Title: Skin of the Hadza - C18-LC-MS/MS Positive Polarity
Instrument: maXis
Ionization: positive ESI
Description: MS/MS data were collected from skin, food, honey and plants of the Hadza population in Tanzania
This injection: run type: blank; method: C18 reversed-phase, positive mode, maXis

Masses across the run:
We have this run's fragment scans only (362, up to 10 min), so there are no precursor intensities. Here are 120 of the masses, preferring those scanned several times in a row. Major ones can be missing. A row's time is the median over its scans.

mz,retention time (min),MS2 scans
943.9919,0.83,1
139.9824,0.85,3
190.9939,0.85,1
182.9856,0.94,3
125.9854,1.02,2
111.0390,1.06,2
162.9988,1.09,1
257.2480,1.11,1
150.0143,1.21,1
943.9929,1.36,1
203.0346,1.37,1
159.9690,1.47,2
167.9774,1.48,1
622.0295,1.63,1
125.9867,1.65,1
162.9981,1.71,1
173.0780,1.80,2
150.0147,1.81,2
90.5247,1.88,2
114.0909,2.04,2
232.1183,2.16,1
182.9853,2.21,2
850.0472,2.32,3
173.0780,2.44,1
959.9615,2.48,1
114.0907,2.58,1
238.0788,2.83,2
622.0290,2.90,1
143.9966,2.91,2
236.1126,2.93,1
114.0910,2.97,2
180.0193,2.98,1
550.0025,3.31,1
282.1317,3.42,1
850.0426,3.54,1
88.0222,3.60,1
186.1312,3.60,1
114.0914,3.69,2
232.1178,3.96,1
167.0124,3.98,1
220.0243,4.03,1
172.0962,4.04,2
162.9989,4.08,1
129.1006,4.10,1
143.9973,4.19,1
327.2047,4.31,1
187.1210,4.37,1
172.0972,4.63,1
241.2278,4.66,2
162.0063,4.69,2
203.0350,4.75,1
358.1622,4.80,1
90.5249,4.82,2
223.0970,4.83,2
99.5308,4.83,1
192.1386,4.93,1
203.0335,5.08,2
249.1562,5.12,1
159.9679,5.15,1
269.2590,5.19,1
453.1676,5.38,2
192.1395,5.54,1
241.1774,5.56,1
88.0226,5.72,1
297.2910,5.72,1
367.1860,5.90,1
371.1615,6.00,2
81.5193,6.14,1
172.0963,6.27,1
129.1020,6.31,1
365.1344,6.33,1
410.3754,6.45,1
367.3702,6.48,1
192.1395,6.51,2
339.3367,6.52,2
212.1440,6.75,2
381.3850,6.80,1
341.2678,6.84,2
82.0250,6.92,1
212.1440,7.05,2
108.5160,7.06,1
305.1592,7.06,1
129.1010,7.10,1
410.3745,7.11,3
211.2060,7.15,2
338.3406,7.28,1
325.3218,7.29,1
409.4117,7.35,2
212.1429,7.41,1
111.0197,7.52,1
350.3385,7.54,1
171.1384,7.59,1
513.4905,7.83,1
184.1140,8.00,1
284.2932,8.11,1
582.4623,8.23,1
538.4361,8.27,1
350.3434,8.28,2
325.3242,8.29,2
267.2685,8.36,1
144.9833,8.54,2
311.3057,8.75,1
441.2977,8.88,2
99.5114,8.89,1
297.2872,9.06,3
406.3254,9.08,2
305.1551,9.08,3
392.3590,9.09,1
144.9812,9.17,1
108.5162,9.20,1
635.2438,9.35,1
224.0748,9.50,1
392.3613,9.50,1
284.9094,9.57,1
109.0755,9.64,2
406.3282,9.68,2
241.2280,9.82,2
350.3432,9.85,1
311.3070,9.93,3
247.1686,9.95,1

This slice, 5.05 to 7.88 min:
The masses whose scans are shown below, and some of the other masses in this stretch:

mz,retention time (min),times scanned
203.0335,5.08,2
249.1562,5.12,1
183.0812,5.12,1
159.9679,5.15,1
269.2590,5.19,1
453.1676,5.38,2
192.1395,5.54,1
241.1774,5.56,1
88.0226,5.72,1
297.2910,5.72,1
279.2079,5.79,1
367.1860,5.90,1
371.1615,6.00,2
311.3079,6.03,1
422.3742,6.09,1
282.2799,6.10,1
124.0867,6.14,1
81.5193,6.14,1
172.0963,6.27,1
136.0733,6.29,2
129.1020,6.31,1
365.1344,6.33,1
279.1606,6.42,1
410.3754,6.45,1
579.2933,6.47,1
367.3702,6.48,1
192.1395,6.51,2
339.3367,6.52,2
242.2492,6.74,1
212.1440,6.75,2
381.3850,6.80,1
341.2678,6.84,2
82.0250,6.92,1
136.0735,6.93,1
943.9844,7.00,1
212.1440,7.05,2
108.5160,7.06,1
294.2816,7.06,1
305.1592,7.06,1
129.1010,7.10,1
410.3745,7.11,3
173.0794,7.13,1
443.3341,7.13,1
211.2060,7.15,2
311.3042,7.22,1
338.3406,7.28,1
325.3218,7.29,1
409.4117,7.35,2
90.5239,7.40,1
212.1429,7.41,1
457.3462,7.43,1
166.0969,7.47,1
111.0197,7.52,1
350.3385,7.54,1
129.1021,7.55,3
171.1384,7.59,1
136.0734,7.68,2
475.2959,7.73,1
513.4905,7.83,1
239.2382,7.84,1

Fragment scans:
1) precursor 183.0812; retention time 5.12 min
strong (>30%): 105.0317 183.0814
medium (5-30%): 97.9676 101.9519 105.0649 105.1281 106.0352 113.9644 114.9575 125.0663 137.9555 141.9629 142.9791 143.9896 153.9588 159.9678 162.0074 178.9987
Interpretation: Best ion formula, uncertain: C13H11O+. This scan alone may not settle the call.

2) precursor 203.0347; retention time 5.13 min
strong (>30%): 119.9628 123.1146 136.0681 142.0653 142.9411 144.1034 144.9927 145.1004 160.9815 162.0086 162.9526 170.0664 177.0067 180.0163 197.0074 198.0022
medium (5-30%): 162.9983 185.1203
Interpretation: No confident match or formula.

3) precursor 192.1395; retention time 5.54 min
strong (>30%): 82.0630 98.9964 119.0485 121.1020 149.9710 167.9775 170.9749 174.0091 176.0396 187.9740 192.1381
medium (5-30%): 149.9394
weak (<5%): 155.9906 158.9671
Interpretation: Best ion formula, uncertain: C12H18NO+. Much of the strong signal is not assigned to this ion.

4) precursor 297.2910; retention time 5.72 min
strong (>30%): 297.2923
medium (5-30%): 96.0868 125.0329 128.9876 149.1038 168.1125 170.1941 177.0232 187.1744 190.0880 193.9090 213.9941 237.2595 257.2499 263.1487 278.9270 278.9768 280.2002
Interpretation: Best ion formula, uncertain: C18H37N2O+. This scan alone may not settle the call. Much of the strong signal is not assigned to this ion.

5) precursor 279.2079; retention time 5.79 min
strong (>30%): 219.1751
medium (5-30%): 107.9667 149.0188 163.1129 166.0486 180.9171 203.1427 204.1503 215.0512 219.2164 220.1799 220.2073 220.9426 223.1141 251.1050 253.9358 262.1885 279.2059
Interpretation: Ion C16H27N2O2+, likely [M+H]+ of C16H26N2O2; structure open. Estimated probability 0.81.
Assigned peaks: 163.1129 C11H15O+; 203.1427 C14H19O+ loss of C2H8N2O; 219.1751 C15H23O+ loss of CH4N2O; 220.2073 C15H26N+ loss of CHNO2; 279.2059 C16H27N2O2+ precursor

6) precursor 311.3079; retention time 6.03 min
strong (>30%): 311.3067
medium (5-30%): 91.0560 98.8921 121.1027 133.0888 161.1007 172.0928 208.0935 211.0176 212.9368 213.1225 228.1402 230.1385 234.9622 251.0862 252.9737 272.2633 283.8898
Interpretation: Best ion formula, uncertain: C19H39N2O+. This scan alone may not settle the call. Much of the strong signal is not assigned to this ion.

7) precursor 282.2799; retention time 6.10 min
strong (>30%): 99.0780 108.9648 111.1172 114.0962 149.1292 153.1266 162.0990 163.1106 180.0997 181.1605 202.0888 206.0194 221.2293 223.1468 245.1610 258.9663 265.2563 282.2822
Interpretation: Best ion formula, uncertain: C18H36NO+. Much of the strong signal is not assigned to this ion.

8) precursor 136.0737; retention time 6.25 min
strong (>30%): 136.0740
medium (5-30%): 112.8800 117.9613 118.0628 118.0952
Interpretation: Best ion formula, uncertain: C6H11NNaO+.

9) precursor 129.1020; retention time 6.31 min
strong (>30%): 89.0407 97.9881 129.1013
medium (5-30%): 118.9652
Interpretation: Best ion formula, uncertain: C6H13N2O+. This scan alone may not settle the call.

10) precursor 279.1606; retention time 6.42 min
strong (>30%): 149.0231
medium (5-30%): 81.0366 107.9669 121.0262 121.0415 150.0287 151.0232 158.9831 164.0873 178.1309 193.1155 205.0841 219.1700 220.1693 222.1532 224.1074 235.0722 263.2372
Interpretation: [M+H]+ of C16H22O4; a weak lead is Dibutyl phthalate, CCCCOC(=O)c1ccccc1C(=O)OCCCC or something close to it.

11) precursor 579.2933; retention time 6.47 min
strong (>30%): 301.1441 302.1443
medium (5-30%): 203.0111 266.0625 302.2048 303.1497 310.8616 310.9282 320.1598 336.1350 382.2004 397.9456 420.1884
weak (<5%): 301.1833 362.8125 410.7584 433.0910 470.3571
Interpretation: Elutes with scan 10, and the two masses fit one molecule, C16H22O4, as [M+H]+ there and [2M+Na]+ here. That would make the ion C32H44NaO8+.
Assigned peaks: 301.1833 C19H25O3+

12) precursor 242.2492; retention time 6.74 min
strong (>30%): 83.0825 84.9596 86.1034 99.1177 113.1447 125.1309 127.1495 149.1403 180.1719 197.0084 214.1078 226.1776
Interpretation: The ion is C15H32NO+. This scan alone may not settle the call. Much of the strong signal is not assigned to this ion.

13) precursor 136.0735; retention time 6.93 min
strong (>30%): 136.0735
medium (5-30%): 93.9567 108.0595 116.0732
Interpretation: Best ion formula, uncertain: C6H11NNaO+. This scan alone may not settle the call.

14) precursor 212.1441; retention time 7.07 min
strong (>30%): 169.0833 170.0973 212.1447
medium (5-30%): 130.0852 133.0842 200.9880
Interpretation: Best ion formula, uncertain: C15H18N+. This scan alone may not settle the call.

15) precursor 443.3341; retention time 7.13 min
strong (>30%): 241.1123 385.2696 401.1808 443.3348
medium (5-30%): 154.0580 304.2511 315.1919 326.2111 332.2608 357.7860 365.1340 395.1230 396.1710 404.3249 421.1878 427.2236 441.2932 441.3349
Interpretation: The ion is C23H48NaO6+. Another ion of the same compound would help confirm this. Much of the strong signal is not assigned to this ion.

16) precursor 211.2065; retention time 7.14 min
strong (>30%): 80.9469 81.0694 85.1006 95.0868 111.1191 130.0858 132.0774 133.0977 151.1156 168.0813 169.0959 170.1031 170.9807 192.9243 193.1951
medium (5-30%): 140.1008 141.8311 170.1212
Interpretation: Best ion formula, uncertain: C14H27O+. This scan alone may not settle the call. Much of the strong signal is not assigned to this ion.

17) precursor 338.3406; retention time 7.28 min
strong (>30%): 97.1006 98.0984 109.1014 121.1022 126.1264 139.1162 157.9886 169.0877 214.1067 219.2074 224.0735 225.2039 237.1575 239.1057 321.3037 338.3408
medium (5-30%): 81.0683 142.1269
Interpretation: Best ion formula, uncertain: C22H44NO+. This scan alone may not settle the call. Much of the strong signal is not assigned to this ion.

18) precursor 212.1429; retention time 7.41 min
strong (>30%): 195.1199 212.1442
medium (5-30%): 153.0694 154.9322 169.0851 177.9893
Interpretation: Best ion formula, uncertain: C15H18N+. This scan alone may not settle the call.

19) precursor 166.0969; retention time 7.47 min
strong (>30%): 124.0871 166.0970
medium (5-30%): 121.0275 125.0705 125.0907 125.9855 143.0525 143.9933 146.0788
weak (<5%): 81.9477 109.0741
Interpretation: Ion C8H12N3O+, likely [M+H]+ of C8H11N3O; structure open. This scan alone may not settle the call. Estimated probability 0.70.
Assigned peaks: 124.0871 C6H10N3+ loss of C2H2O; 125.0705 C6H9N2O+ loss of C2H3N; 166.0970 C8H12N3O+ precursor
Chance of each structure for C8H11N3O [M+H]+: 0.06 N-(2,5-dimethylpyrimidin-4-yl)acetamide, CC(=O)Nc1nc(C)ncc1C (in silico); 0.03 CC(=O)Nc1cnc(C)nc1C (in silico); 0.03 CC(=O)Nc1nc(C)cnc1C (in silico); 0.88 something else

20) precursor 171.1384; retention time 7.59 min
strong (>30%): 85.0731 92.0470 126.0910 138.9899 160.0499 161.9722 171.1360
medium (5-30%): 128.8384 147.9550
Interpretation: Best ion formula, uncertain: C10H19O2+. Much of the strong signal is not assigned to this ion.

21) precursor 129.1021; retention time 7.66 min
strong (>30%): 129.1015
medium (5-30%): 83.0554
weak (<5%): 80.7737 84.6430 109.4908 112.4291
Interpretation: The ion is C6H13N2O+. This scan alone may not settle the call.

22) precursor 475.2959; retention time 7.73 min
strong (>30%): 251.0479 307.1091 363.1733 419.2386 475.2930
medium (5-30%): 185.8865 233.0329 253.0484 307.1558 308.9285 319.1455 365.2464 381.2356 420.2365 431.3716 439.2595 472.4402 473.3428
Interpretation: Best ion formula, uncertain: C28H44O4P+. This scan alone may not settle the call. Estimated probability 0.71.
Assigned peaks: 307.1091 C16H20O4P+; 319.1455 C18H24O3P+; 363.1733 C20H28O4P+; 419.2386 C24H36O4P+ loss of C4H8; 475.2930 C28H44O4P+ precursor
Chance of each structure for C28H43O4P [M+H]+: 0.09 CC(C)(C)CC(C)(C)c1ccc(OP(=O)(O)Oc2ccc(C(C)(C)CC(C)(C)C)cc2)cc1; 0.04 bis(2,4-ditert-butylphenyl) hydrogen phosphate, CC(C)(C)c1ccc(OP(=O)(O)Oc2ccc(C(C)(C)C)cc2C(C)(C)C)c(C(C)(C)C)c1; 0.87 something else

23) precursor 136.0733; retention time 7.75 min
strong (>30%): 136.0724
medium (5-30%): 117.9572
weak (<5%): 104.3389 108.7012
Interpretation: The ion is C6H11NNaO+. Another ion of the same compound would help confirm this.

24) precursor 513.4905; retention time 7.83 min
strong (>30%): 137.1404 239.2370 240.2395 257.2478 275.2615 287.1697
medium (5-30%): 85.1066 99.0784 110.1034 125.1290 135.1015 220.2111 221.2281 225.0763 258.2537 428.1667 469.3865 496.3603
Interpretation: Best ion formula, uncertain: C32H65O4+. Much of the strong signal is not assigned to this ion.

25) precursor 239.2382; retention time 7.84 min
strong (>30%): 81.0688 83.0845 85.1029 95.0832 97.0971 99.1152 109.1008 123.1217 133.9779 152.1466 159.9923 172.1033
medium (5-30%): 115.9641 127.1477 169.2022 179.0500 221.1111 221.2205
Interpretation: Best ion formula, uncertain: C16H31O+. Much of the strong signal is not assigned to this ion.

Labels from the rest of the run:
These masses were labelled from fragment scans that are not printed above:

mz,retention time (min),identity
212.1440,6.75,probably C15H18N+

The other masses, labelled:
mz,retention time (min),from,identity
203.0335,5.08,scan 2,not assigned
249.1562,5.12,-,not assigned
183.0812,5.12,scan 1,tentatively C13H11O+
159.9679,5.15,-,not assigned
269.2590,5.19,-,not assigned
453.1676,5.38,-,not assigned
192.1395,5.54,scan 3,tentatively C12H18NO+ (the spectrum may be mixed)
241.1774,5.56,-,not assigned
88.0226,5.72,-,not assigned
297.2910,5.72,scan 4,tentatively C18H37N2O+ (the spectrum may be mixed)
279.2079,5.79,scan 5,probably C16H26N2O2 [M+H]+
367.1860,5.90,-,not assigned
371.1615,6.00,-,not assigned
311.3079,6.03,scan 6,tentatively C19H39N2O+ (the spectrum may be mixed)
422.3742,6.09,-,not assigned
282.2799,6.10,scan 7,tentatively C18H36NO+ (the spectrum may be mixed)
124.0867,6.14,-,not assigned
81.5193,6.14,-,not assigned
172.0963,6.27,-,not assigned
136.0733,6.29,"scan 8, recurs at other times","tentatively C6H11NNaO+ (perhaps background, or a peak's tail)"
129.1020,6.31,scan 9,tentatively C6H13N2O+
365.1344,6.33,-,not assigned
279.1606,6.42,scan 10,"tentatively Dibutyl phthalate or an isomer, C16H22O4 [M+H]+, usually a lab contaminant"
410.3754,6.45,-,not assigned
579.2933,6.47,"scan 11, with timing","probably [2M+Na]+ of the molecule that gives 279.1606 (tentatively Dibutyl phthalate or an isomer), usually a lab contaminant"
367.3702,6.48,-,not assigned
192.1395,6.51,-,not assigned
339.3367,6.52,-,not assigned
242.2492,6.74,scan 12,probably C15H32NO+ (the spectrum may be mixed)
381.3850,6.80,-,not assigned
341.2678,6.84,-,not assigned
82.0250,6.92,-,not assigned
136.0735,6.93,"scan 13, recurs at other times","tentatively C6H11NNaO+ (perhaps background, or a peak's tail)"
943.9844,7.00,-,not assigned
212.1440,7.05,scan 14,tentatively C15H18N+
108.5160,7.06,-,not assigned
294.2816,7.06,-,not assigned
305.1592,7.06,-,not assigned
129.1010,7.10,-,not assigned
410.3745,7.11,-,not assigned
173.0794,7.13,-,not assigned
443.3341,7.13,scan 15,probably C23H48NaO6+ (the spectrum may be mixed)
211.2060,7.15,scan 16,tentatively C14H27O+ (the spectrum may be mixed)
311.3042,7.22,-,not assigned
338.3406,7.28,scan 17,tentatively C22H44NO+ (the spectrum may be mixed)
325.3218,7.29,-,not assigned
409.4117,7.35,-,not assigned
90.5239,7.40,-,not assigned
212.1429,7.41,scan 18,tentatively C15H18N+
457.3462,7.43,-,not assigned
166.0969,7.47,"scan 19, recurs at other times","probably C8H11N3O [M+H]+ (perhaps background, or a peak's tail)"
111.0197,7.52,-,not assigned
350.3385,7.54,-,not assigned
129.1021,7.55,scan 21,probably C6H13N2O+
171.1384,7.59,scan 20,tentatively C10H19O2+ (the spectrum may be mixed)
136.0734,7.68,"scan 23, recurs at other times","probably C6H11NNaO+ (perhaps background, or a peak's tail)"
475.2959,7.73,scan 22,tentatively C28H44O4P+
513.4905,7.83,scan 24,tentatively C32H65O4+ (the spectrum may be mixed)
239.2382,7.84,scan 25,tentatively C16H31O+ (the spectrum may be mixed)

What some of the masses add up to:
- At 6.42 min, 2 masses probably come from one molecule, tentatively Dibutyl phthalate or an isomer (C16H22O4), usually a lab contaminant: 279.1606 [M+H]+ and 579.2933 [2M+Na]+.